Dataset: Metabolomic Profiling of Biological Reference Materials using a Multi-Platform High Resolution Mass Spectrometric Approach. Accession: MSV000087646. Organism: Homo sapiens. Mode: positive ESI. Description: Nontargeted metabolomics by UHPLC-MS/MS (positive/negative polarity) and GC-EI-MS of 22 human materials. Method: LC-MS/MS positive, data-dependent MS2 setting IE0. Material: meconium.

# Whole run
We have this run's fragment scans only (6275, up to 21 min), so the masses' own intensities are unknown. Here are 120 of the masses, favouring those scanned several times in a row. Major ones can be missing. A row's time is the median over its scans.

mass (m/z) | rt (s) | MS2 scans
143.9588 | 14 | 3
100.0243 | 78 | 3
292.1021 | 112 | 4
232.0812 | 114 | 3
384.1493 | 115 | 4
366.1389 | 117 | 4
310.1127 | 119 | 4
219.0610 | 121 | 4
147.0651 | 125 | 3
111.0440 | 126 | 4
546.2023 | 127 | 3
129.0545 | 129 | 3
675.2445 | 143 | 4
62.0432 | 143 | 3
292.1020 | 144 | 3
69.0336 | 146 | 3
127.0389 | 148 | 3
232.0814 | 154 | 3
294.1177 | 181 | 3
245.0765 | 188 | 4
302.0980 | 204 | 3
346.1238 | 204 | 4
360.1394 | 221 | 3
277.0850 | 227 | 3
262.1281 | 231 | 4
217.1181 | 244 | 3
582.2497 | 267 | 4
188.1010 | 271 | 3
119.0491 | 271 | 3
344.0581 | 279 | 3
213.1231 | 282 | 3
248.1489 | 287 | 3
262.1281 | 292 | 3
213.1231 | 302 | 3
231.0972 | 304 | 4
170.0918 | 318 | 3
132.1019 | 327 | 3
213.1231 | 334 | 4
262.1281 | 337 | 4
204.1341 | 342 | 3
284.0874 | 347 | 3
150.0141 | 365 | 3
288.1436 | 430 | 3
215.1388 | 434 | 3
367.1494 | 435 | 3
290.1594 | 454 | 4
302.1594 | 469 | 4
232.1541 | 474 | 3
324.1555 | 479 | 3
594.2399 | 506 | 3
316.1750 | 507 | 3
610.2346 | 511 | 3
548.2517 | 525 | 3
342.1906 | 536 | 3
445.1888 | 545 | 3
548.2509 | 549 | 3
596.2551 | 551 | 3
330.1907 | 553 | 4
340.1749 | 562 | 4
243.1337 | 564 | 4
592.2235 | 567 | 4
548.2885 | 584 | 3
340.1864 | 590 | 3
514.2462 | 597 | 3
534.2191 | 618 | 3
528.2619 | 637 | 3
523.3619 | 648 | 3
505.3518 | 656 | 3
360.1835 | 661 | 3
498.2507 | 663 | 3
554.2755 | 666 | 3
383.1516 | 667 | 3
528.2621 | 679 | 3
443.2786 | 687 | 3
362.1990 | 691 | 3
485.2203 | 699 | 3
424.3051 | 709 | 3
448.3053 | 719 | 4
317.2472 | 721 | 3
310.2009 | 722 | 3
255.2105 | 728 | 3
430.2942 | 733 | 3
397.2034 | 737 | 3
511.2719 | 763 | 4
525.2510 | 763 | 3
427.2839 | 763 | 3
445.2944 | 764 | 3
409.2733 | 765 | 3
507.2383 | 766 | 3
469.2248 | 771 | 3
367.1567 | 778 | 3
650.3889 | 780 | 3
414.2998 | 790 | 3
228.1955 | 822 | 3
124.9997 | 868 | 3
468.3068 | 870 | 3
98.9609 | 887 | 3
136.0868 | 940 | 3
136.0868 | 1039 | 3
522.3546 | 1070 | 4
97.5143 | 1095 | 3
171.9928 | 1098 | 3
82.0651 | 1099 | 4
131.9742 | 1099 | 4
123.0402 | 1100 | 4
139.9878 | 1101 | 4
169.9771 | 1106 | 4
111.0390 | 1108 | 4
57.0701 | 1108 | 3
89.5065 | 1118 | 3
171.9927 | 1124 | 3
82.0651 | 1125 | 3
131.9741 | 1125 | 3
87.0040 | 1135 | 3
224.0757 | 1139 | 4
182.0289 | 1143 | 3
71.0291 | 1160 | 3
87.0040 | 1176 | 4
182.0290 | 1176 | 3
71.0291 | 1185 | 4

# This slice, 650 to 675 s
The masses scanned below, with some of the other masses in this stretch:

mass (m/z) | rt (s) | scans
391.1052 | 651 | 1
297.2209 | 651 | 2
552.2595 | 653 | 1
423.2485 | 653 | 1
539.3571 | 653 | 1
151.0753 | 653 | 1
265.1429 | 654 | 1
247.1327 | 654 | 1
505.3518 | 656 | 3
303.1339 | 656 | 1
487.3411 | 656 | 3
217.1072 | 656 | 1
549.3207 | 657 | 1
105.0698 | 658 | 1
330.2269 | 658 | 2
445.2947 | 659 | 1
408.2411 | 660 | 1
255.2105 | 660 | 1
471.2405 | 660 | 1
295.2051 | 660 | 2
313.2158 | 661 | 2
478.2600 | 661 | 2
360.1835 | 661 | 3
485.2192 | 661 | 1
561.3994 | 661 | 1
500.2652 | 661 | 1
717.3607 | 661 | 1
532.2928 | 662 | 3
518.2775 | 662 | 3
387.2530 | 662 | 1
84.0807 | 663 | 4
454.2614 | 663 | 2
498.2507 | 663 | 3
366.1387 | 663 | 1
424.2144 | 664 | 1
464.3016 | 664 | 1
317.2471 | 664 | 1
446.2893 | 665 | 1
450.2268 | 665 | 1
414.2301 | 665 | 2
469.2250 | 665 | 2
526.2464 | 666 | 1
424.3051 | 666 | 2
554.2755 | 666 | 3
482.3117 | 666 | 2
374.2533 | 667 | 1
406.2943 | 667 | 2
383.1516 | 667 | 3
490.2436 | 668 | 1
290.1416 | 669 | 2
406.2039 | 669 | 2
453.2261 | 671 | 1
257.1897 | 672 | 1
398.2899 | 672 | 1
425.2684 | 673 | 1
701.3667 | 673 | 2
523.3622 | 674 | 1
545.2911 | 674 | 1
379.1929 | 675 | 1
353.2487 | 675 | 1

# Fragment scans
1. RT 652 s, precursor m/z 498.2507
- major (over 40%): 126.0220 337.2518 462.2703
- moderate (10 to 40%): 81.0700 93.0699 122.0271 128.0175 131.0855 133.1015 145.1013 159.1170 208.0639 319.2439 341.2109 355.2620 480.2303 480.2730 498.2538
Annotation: Tentative composition C25H40NO7S+. Possibly formed in the source.
Fragment ions:
- 81.0700: C6H9+
- 93.0699: C7H9+
- 122.0271: C3H8NO2S+
- 126.0220: C2H8NO3S+
- 131.0855: C10H11+
- 133.1015: C10H13+
- 145.1013: C11H13+
- 159.1170: C12H15+
- 208.0639: C7H14NO4S+
- 337.2518: C24H33O+
- 341.2109: C22H29O3+
- 355.2620: C24H35O2+ (CH5NO5S lost)
- 498.2538: C25H40NO7S+ precursor

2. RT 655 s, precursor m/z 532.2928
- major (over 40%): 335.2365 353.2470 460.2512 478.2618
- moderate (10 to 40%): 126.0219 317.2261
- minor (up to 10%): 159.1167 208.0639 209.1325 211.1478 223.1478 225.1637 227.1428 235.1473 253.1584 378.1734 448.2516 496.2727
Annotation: Likely formula C26H45NO8S ([M+H]+, ion C26H46NO8S+).
Fragment ions:
- 126.0219: C2H8NO3S+
- 159.1167: C12H15+
- 208.0639: C7H14NO4S+
- 209.1325: C16H17+
- 211.1478: C16H19+
- 225.1637: C17H21+
- 227.1428: C16H19O+
- 235.1473: C18H19+
- 253.1584: C18H21O+
- 317.2261: C24H29+
- 335.2365: C24H31O+
- 353.2470: C24H33O2+
- 448.2516: C25H38NO4S+
- 460.2512: C26H38NO4S+
- 478.2618: C26H40NO5S+ (3 H2O lost)
- 496.2727: C26H42NO6S+ (2 H2O lost)
Chance of each structure for C26H45NO8S [M+H]+:
- CC(CCC(=O)NCCS(=O)(=O)O)C1CCC2C3C(O)CC4C(O)C(O)CCC4(C)C3CC(O)C12C (5%)
- CC(CCC(=O)NCCS(=O)(=O)O)C1CCC2C3C(O)C(O)C4CC(O)CCC4(C)C3CC(O)C12C (in silico) (4%)
- CC(CCC(=O)NCCS(=O)(=O)O)C1CCC2(O)C3C(O)CC4CC(O)CC(O)C4(C)C3CCC12C (4%)
- not listed (87%)

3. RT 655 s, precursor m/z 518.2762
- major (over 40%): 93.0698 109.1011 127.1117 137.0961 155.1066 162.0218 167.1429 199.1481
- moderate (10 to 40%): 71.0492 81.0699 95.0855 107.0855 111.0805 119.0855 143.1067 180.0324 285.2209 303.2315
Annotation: Composition C25H44NO8S+; not identified further.
Fragment ions:
- 71.0492: C4H7O+
- 81.0699: C6H9+
- 93.0698: C7H9+
- 95.0855: C7H11+
- 107.0855: C8H11+
- 109.1011: C8H13+
- 111.0805: C7H11O+
- 119.0855: C9H11+
- 127.1117: C8H15O+
- 137.0961: C9H13O+
- 143.1067: C8H15O2+
- 155.1066: C9H15O2+
- 162.0218: C5H8NO3S+
- 167.1429: C11H19O+
- 180.0324: C5H10NO4S+
- 199.1481: C15H19+
- 285.2209: C20H29O+
- 303.2315: C20H31O2+

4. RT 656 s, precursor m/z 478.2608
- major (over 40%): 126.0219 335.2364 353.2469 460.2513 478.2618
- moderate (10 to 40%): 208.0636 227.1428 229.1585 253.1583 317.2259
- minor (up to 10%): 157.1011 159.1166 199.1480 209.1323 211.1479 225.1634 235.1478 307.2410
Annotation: Composition C26H40NO5S+; not identified further. Likely class: Steroids and steroid derivatives. Possibly formed in the source.
Fragment ions:
- 126.0219: C2H8NO3S+
- 157.1011: C12H13+
- 159.1166: C12H15+
- 199.1480: C15H19+
- 208.0636: C7H14NO4S+
- 209.1323: C16H17+
- 211.1479: C16H19+
- 225.1634: C17H21+
- 227.1428: C16H19O+
- 229.1585: C16H21O+
- 235.1478: C18H19+
- 253.1583: C18H21O+
- 307.2410: C23H31+ (C3H9NO5S lost)
- 317.2259: C24H29+
- 335.2364: C24H31O+
- 353.2469: C24H33O2+ (C2H7NO3S lost)
- 460.2513: C26H38NO4S+ (H2O lost)
- 478.2618: C26H40NO5S+ precursor

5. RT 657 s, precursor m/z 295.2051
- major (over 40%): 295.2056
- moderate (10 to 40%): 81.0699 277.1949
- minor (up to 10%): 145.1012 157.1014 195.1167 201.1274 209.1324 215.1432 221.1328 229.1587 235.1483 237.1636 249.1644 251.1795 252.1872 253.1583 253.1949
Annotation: Composition C21H27O+; not identified further.
Fragment ions:
- 81.0699: C6H9+
- 145.1012: C11H13+ (C10H14O lost)
- 157.1014: C12H13+ (C9H14O lost)
- 195.1167: C15H15+ (C6H12O lost)
- 201.1274: C14H17O+ (C7H10 lost)
- 209.1324: C16H17+ (C5H10O lost)
- 215.1432: C15H19O+ (C6H8 lost)
- 221.1328: C17H17+ (C4H10O lost)
- 229.1587: C16H21O+ (C5H6 lost)
- 235.1483: C18H19+ (C3H8O lost)
- 237.1636: C18H21+ (C3H6O lost)
- 249.1644: C19H21+ (C2H6O lost)
- 251.1795: C19H23+ (C2H4O lost)
- 252.1872: C19H24+•
- 253.1583: C18H21O+ (C3H6 lost)
- 253.1949: C19H25+ (C2H2O lost)
- 277.1949: C21H25+ (H2O lost)
- 295.2056: C21H27O+ precursor

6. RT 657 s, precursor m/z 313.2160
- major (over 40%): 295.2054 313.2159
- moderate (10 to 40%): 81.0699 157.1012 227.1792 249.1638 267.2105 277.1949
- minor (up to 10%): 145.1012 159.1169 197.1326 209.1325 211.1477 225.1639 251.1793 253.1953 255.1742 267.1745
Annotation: Composition C21H29O2+; not identified further.
Fragment ions:
- 81.0699: C6H9+
- 145.1012: C11H13+ (C10H16O2 lost)
- 157.1012: C12H13+ (C9H16O2 lost)
- 159.1169: C12H15+ (C9H14O2 lost)
- 197.1326: C15H17+ (C6H12O2 lost)
- 209.1325: C16H17+ (C5H12O2 lost)
- 211.1477: C16H19+ (C5H10O2 lost)
- 225.1639: C17H21+ (C4H8O2 lost)
- 227.1792: C17H23+ (C4H6O2 lost)
- 249.1638: C19H21+
- 251.1793: C19H23+ (C2H6O2 lost)
- 253.1953: C19H25+ (C2H4O2 lost)
- 255.1742: C18H23O+ (C3H6O lost)
- 267.1745: C19H23O+ (C2H6O lost)
- 267.2105: C20H27+ (CH2O2 lost)
- 277.1949: C21H25+ (2 H2O lost)
- 295.2054: C21H27O+ (H2O lost)
- 313.2159: C21H29O2+ precursor

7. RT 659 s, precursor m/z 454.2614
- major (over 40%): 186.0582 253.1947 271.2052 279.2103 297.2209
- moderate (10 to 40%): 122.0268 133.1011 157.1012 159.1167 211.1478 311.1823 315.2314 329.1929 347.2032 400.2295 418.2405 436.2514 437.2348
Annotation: Tentative composition C24H40NO5S+.
Fragment ions:
- 122.0268: C3H8NO2S+
- 133.1011: C10H13+
- 157.1012: C12H13+
- 159.1167: C12H15+
- 186.0582: C8H12NO2S+
- 211.1478: C16H19+
- 253.1947: C19H25+
- 271.2052: C19H27O+ (C5H13NO4S lost)
- 279.2103: C21H27+
- 297.2209: C21H29O+
- 311.1823: C21H27S+
- 315.2314: C21H31O2+ (C3H9NO3S lost)
- 329.1929: C21H29OS+
- 347.2032: C21H31O2S+ (C3H9NO3 lost)
- 400.2295: C24H34NO2S+ (3 H2O lost)
- 418.2405: C24H36NO3S+ (2 H2O lost)
- 436.2514: C24H38NO4S+ (H2O lost)
- 437.2348: C24H37O5S+ (NH3 lost)

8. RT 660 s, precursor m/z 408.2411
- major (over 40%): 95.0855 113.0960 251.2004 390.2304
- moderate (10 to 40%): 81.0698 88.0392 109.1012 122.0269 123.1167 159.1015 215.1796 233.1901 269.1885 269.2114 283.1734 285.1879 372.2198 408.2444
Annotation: Tentative composition C19H38NO6S+.
Fragment ions:
- 81.0698: C6H9+
- 88.0392: C3H6NO2+
- 95.0855: C7H11+
- 109.1012: C8H13+
- 113.0960: C7H13O+
- 122.0269: C3H8NO2S+
- 123.1167: C9H15+
- 159.1015: C8H15O3+
- 215.1796: C16H23+
- 233.1901: C16H25O+
- 251.2004: C16H27O2+
- 269.2114: C16H29O3+ (C3H9NO3S lost)
- 283.1734: C16H27O2S+
- 285.1879: C16H29O2S+ (C3H9NO4 lost)
- 372.2198: C19H34NO4S+ (2 H2O lost)
- 390.2304: C19H36NO5S+ (H2O lost)
- 408.2444: C19H38NO6S+ precursor

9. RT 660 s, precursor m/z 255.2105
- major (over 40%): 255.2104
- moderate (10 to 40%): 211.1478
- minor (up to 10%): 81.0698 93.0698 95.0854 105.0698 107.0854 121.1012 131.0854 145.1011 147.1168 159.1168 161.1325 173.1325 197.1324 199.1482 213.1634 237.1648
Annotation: Composition C19H27+; not identified further. Likely class: Steroids and steroid derivatives.
Fragment ions:
- 81.0698: C6H9+ (C13H18 lost)
- 93.0698: C7H9+ (C12H18 lost)
- 95.0854: C7H11+ (C12H16 lost)
- 105.0698: C8H9+ (C11H18 lost)
- 107.0854: C8H11+ (C11H16 lost)
- 121.1012: C9H13+ (C10H14 lost)
- 131.0854: C10H11+ (C9H16 lost)
- 145.1011: C11H13+ (C8H14 lost)
- 147.1168: C11H15+ (C8H12 lost)
- 159.1168: C12H15+ (C7H12 lost)
- 161.1325: C12H17+ (C7H10 lost)
- 173.1325: C13H17+ (C6H10 lost)
- 197.1324: C15H17+ (C4H10 lost)
- 199.1482: C15H19+ (C4H8 lost)
- 211.1478: C16H19+ (C3H8 lost)
- 213.1634: C16H21+ (C3H6 lost)
- 255.2104: C19H27+ precursor

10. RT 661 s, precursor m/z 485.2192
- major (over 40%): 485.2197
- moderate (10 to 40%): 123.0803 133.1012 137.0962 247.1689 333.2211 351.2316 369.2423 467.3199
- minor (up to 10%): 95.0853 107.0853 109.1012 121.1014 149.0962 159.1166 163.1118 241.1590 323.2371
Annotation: Small ions: 163.1118 C11H15O+, 159.1166 C12H15+, 149.0962 C10H13O+, 137.0962 C9H13O+, 133.1012 C10H13+, 123.0803 C8H11O+, 121.1014 C9H13+, 109.1012 C8H13+, 107.0853 C8H11+, 95.0853 C7H11+.

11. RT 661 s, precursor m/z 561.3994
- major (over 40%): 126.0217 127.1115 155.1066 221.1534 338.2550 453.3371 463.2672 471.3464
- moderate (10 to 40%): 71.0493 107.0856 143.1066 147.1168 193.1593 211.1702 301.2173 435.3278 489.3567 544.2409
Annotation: Small ions: 155.1066 C9H15O2+, 147.1168 C11H15+, 143.1066 C8H15O2+, 127.1115 C8H15O+, 107.0856 C8H11+, 71.0493 C4H7O+.

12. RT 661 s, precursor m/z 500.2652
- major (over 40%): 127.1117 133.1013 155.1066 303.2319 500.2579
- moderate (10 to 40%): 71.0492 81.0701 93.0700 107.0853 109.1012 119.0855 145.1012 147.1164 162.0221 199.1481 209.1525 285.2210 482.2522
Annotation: Ranked ion formulas (unconfirmed): C28H38NO7+ 0.74. Under C28H38NO7+: peaks explained: 482.2522 C28H36NO6+, 303.2319 C20H31O2+, 285.2210 C20H29O+, 199.1481 C15H19+, 155.1066 C9H15O2+, 147.1164 C11H15+, 145.1012 C11H13+, 133.1013 C10H13+, 127.1117 C8H15O+, 119.0855 C9H11+, 109.1012 C8H13+, 107.0853 C8H11+, 93.0700 C7H9+, 81.0701 C6H9+, 71.0492 C4H7O+.

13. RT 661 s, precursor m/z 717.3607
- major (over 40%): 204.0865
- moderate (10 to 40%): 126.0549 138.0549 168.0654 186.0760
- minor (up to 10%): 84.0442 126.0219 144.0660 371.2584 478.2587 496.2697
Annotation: Small ions: 168.0654 C8H10NO3+, 138.0549 C7H8NO2+, 126.0549 C6H8NO2+.

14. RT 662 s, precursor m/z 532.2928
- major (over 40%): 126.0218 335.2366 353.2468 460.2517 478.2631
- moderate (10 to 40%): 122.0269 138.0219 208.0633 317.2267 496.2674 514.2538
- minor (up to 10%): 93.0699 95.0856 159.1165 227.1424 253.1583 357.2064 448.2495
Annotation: Likely formula C26H45NO8S ([M+H]+, ion C26H46NO8S+).
Fragment ions:
- 93.0699: C7H9+
- 95.0856: C7H11+
- 122.0269: C3H8NO2S+
- 126.0218: C2H8NO3S+
- 138.0219: C3H8NO3S+
- 159.1165: C12H15+
- 208.0633: C7H14NO4S+
- 227.1424: C16H19O+
- 253.1583: C18H21O+
- 317.2267: C24H29+
- 335.2366: C24H31O+
- 353.2468: C24H33O2+
- 460.2517: C26H38NO4S+
- 478.2631: C26H40NO5S+ (3 H2O lost)
Chance of each structure for C26H45NO8S [M+H]+:
- CC(CCC(=O)NCCS(=O)(=O)O)C1CCC2C3C(O)CC4C(O)C(O)CCC4(C)C3CC(O)C12C (5%)
- CC(CCC(=O)NCCS(=O)(=O)O)C1CCC2C3C(O)C(O)C4CC(O)CCC4(C)C3CC(O)C12C (in silico) (4%)
- CC(CCC(=O)NCCS(=O)(=O)O)C1CCC2(O)C3C(O)CC4CC(O)CC(O)C4(C)C3CCC12C (4%)
- not listed (87%)

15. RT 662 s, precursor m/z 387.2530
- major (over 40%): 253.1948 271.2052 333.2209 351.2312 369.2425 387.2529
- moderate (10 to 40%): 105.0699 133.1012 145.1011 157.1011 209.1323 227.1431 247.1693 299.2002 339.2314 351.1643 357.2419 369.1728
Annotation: Composition C24H35O4+; not identified further.
Fragment ions:
- 105.0699: C8H9+
- 133.1012: C10H13+
- 145.1011: C11H13+
- 157.1011: C12H13+
- 209.1323: C16H17+ (C8H18O4 lost)
- 227.1431: C16H19O+ (C8H16O3 lost)
- 247.1693: C16H23O2+ (C8H12O2 lost)
- 253.1948: C19H25+ (C5H10O4 lost)
- 271.2052: C19H27O+ (C5H8O3 lost)
- 299.2002: C20H27O2+ (C4H8O2 lost)
- 333.2209: C24H29O+ (3 H2O lost)
- 339.2314: C23H31O2+ (CH4O2 lost)
- 351.2312: C24H31O2+ (2 H2O lost)
- 357.2419: C23H33O3+ (CH2O lost)
- 369.2425: C24H33O3+ (H2O lost)
- 387.2529: C24H35O4+ precursor

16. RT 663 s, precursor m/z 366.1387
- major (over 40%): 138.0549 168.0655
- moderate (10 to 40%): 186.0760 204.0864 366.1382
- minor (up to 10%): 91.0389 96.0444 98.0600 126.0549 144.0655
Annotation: Neutral formula C14H25NO11 ([M+H-H2O]+); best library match Gal.beta.1-4GlcNAc, SMILES CC(=O)NC1C(O)OC(CO)C(OC2OC(CO)C(O)C(O)C2O)C1O. Stereochemistry is not determined. Compound class: Organic oxygen compounds / Organooxygen compounds.
Fragment ions:
- 126.0549: C6H8NO2+
- 138.0549: C7H8NO2+
- 144.0655: C6H10NO3+
- 168.0655: C8H10NO3+ (C6H14O7 lost)
- 186.0760: C8H12NO4+ (C6H12O6 lost)
- 204.0864: C8H14NO5+ (C6H10O5 lost)
- 366.1382: C14H24NO10+ precursor

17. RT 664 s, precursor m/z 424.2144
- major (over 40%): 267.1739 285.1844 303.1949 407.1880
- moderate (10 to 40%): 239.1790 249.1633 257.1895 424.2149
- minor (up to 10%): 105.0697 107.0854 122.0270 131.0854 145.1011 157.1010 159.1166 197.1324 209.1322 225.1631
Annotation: Tentative composition C22H34NO5S+.
Fragment ions:
- 105.0697: C8H9+
- 107.0854: C8H11+
- 122.0270: C3H8NO2S+
- 131.0854: C10H11+
- 145.1011: C11H13+
- 157.1010: C12H13+
- 159.1166: C12H15+
- 197.1324: C15H17+
- 209.1322: C16H17+
- 225.1631: C17H21+ (C5H13NO5S lost)
- 239.1790: C18H23+ (C4H11NO5S lost)
- 249.1633: C19H21+
- 257.1895: C18H25O+ (C4H9NO4S lost)
- 267.1739: C19H23O+
- 285.1844: C19H25O2+ (C3H9NO3S lost)
- 303.1949: C19H27O3+ (C3H7NO2S lost)
- 407.1880: C22H31O5S+ (NH3 lost)
- 424.2149: C22H34NO5S+ precursor

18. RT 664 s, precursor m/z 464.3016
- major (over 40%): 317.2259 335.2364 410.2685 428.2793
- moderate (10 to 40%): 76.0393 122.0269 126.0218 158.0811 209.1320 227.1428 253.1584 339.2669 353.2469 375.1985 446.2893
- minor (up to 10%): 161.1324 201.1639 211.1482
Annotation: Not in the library, but it fragments like glycocholic acid (CC(CCC(=O)NCC(=O)O)C1CCC2C3C(O)CC4CC(O)CCC4(C)C3CC(O)C12C) offset by -2.0157 = -H2. So [M+H]+ of C26H41NO6. The link is tentative.
Fragment ions:
- 76.0393: C2H6NO2+
- 158.0811: C7H12NO3+
- 161.1324: C12H17+
- 201.1639: C15H21+
- 209.1320: C16H17+
- 211.1482: C16H19+
- 227.1428: C16H19O+
- 253.1584: C18H21O+
- 317.2259: C24H29+
- 335.2364: C24H31O+
- 353.2469: C24H33O2+
- 410.2685: C26H36NO3+ (3 H2O lost)
- 428.2793: C26H38NO4+ (2 H2O lost)
- 446.2893: C26H40NO5+ (H2O lost)

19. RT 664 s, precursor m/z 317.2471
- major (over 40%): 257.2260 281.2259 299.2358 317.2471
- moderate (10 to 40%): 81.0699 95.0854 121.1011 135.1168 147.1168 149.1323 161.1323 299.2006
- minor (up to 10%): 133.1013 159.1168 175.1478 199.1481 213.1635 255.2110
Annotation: Composition C21H33O2+; not identified further.
Fragment ions:
- 81.0699: C6H9+
- 95.0854: C7H11+
- 121.1011: C9H13+ (C12H20O2 lost)
- 133.1013: C10H13+ (C11H20O2 lost)
- 135.1168: C10H15+ (C11H18O2 lost)
- 147.1168: C11H15+ (C10H18O2 lost)
- 149.1323: C11H17+ (C10H16O2 lost)
- 159.1168: C12H15+ (C9H18O2 lost)
- 161.1323: C12H17+ (C9H16O2 lost)
- 175.1478: C13H19+ (C8H14O2 lost)
- 199.1481: C15H19+ (C6H14O2 lost)
- 213.1635: C16H21+ (C5H12O2 lost)
- 255.2110: C19H27+ (C2H6O2 lost)
- 257.2260: C19H29+ (C2H4O2 lost)
- 281.2259: C21H29+ (2 H2O lost)
- 299.2358: C21H31O+ (H2O lost)
- 317.2471: C21H33O2+ precursor
Chance of each structure:
- CC(=O)C1(O)CCC2C3CCC4CC(O)CCC4(C)C3CCC21C as [M+H-H2O]+ (41%)
- 5beta-pregnan-3,20-dione, CC(=O)C1CCC2C3CCC4CC(=O)CCC4(C)C3CCC12C as [M+H]+ (20%)
- CC(=O)C1(O)CCC2C3CCC4CC(C)(O)CCC4C3CCC21C as [M+H-H2O]+ (11%)
- CC(=O)C12CCC3C(CCC4CC(O)CCC43C)C1CCC2CO as [M+H-H2O]+ (5%)
- CC(=O)C1(O)CC(O)C2C3CCC4CCCCC4(C)C3CCC21C as [M+H-H2O]+ (3%)
- not listed (20%)

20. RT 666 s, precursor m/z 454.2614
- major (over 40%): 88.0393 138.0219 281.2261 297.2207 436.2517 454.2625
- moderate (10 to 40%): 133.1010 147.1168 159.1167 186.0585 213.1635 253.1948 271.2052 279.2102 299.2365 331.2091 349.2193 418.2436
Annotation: Composition C24H40NO5S+; not identified further. Likely class: Steroids and steroid derivatives.
Fragment ions:
- 88.0393: C3H6NO2+
- 133.1010: C10H13+
- 138.0219: C3H8NO3S+
- 147.1168: C11H15+
- 159.1167: C12H15+
- 186.0585: C8H12NO2S+
- 213.1635: C16H21+
- 253.1948: C19H25+
- 271.2052: C19H27O+ (C5H13NO4S lost)
- 279.2102: C21H27+
- 281.2261: C21H29+
- 297.2207: C21H29O+
- 299.2365: C21H31O+ (C3H9NO4S lost)
- 331.2091: C21H31OS+ (C3H9NO4 lost)
- 349.2193: C21H33O2S+ (C3H7NO3 lost)
- 436.2517: C24H38NO4S+ (H2O lost)
- 454.2625: C24H40NO5S+ precursor

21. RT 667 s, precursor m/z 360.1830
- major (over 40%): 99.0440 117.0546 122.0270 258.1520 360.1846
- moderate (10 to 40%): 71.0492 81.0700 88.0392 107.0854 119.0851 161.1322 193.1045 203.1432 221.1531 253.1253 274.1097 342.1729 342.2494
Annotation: Tentative composition C17H30NO5S+.
Fragment ions:
- 71.0492: C4H7O+
- 81.0700: C6H9+
- 88.0392: C3H6NO2+
- 99.0440: C5H7O2+
- 107.0854: C8H11+
- 117.0546: C5H9O3+
- 119.0851: C9H11+
- 122.0270: C3H8NO2S+
- 161.1322: C12H17+ (C5H13NO5S lost)
- 193.1045: C12H17S+ (C5H13NO5 lost)
- 203.1432: C14H19O+
- 221.1531: C14H21O2+ (C3H9NO3S lost)
- 253.1253: C14H21O2S+ (C3H9NO3 lost)
- 258.1520: C13H24NO2S+ (C4H6O3 lost)
- 274.1097: C12H20NO4S+ (C5H10O lost)
- 342.1729: C17H28NO4S+ (H2O lost)
- 360.1846: C17H30NO5S+ precursor

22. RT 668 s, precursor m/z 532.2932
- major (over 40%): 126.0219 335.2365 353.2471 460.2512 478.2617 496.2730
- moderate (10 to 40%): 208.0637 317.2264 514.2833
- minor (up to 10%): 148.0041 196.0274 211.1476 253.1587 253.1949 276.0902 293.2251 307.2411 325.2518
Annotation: Likely formula C26H45NO8S ([M+H]+, ion C26H46NO8S+). Likely class: Steroids and steroid derivatives.
Fragment ions:
- 126.0219: C2H8NO3S+
- 196.0274: C5H10NO5S+
- 208.0637: C7H14NO4S+
- 211.1476: C16H19+
- 253.1587: C18H21O+
- 253.1949: C19H25+
- 276.0902: C11H18NO5S+
- 307.2411: C23H31+
- 317.2264: C24H29+
- 325.2518: C23H33O+
- 335.2365: C24H31O+
- 353.2471: C24H33O2+
- 460.2512: C26H38NO4S+
- 478.2617: C26H40NO5S+ (3 H2O lost)
- 496.2730: C26H42NO6S+ (2 H2O lost)
- 514.2833: C26H44NO7S+ (H2O lost)
Chance of each structure for C26H45NO8S [M+H]+:
- CC(CCC(=O)NCCS(=O)(=O)O)C1CCC2C3C(O)CC4C(O)C(O)CCC4(C)C3CC(O)C12C (5%)
- CC(CCC(=O)NCCS(=O)(=O)O)C1CCC2C3C(O)C(O)C4CC(O)CCC4(C)C3CC(O)C12C (in silico) (4%)
- CC(CCC(=O)NCCS(=O)(=O)O)C1CCC2(O)C3C(O)CC4CC(O)CC(O)C4(C)C3CCC12C (4%)
- not listed (87%)

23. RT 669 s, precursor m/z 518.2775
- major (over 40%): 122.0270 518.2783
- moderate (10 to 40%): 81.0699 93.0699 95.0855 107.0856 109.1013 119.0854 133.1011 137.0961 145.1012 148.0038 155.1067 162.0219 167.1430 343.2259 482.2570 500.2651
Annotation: Composition C25H44NO8S+; not identified further.
Fragment ions:
- 81.0699: C6H9+
- 93.0699: C7H9+
- 95.0855: C7H11+
- 107.0856: C8H11+
- 109.1013: C8H13+
- 119.0854: C9H11+
- 122.0270: C3H8NO2S+
- 133.1011: C10H13+
- 137.0961: C9H13O+
- 145.1012: C11H13+
- 155.1067: C9H15O2+
- 162.0219: C5H8NO3S+
- 167.1430: C11H19O+
- 343.2259: C22H31O3+
- 482.2570: C25H40NO6S+ (2 H2O lost)
- 518.2783: C25H44NO8S+ precursor

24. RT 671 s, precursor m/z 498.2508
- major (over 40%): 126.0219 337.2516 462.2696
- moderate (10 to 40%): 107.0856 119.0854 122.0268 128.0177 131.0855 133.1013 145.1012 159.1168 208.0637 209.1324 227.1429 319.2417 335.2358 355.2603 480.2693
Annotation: Small ions: 159.1168 C12H15+, 145.1012 C11H13+, 133.1013 C10H13+, 131.0855 C10H11+, 119.0854 C9H11+, 107.0856 C8H11+.

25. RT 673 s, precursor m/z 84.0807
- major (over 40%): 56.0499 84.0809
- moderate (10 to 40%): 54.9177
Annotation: Likely formula C5H9N ([M+H]+, ion C5H10N+). A better scan would help confirm this.
Fragment ions:
- 56.0499: C3H6N+ (C2H4 lost)
- 84.0809: C5H10N+ precursor

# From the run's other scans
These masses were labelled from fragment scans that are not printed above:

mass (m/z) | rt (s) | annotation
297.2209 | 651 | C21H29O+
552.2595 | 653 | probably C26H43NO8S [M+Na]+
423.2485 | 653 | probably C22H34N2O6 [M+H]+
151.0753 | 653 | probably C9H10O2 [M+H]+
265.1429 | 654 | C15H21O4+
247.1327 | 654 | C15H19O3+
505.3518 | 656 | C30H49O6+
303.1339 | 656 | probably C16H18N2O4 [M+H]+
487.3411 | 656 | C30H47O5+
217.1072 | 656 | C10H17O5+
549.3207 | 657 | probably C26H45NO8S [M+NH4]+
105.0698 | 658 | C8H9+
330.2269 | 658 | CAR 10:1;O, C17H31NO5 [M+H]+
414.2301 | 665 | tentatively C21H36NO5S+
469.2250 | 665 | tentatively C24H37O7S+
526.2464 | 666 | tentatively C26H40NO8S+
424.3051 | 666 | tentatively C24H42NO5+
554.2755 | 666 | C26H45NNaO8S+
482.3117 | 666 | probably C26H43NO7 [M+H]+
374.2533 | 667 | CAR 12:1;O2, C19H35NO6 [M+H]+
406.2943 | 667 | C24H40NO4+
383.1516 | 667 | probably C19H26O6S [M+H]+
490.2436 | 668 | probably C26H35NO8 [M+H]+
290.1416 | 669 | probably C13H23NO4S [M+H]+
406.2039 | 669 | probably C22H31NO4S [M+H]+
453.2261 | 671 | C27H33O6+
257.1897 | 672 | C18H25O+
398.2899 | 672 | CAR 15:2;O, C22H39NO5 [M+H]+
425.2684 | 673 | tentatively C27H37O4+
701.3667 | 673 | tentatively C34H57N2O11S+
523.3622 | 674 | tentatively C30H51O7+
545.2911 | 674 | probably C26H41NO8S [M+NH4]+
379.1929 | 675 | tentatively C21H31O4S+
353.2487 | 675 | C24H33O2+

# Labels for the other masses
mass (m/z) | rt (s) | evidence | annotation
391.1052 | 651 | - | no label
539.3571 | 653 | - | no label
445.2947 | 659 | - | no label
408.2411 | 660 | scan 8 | tentatively C19H38NO6S+
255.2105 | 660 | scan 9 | C19H27+
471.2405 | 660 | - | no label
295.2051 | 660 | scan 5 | C21H27O+
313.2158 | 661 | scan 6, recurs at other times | C21H29O2+ (perhaps background, or a peak's tail)
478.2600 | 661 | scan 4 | C26H40NO5S+
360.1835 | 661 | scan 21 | tentatively C17H30NO5S+
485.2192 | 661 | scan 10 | no label
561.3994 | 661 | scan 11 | no label
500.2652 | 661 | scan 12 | no label
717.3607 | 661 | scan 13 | no label
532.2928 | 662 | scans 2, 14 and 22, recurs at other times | probably C26H45NO8S [M+H]+ (perhaps background, or a peak's tail)
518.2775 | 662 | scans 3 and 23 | C25H44NO8S+
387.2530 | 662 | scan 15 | C24H35O4+
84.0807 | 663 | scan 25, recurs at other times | probably C5H9N [M+H]+ (perhaps background, or a peak's tail)
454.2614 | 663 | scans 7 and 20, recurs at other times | tentatively C24H40NO5S+ (perhaps background, or a peak's tail)
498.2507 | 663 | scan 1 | tentatively C25H40NO7S+
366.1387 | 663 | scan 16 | putatively Gal.beta.1-4GlcNAc or an isomer, C14H25NO11 [M+H-H2O]+
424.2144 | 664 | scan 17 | tentatively C22H34NO5S+
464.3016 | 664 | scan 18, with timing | probably [M+H-H2O]+ of the molecule that gives 482.3117 (C26H43NO7)
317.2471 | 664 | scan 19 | C21H33O2+
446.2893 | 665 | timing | probably [M+H-2H2O]+ of the molecule that gives 482.3117 (C26H43NO7)
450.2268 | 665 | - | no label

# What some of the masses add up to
- At 666 s, 3 masses probably come from one molecule, C26H43NO7: 482.3117 [M+H]+, 464.3016 [M+H-H2O]+ and 446.2893 [M+H-2H2O]+.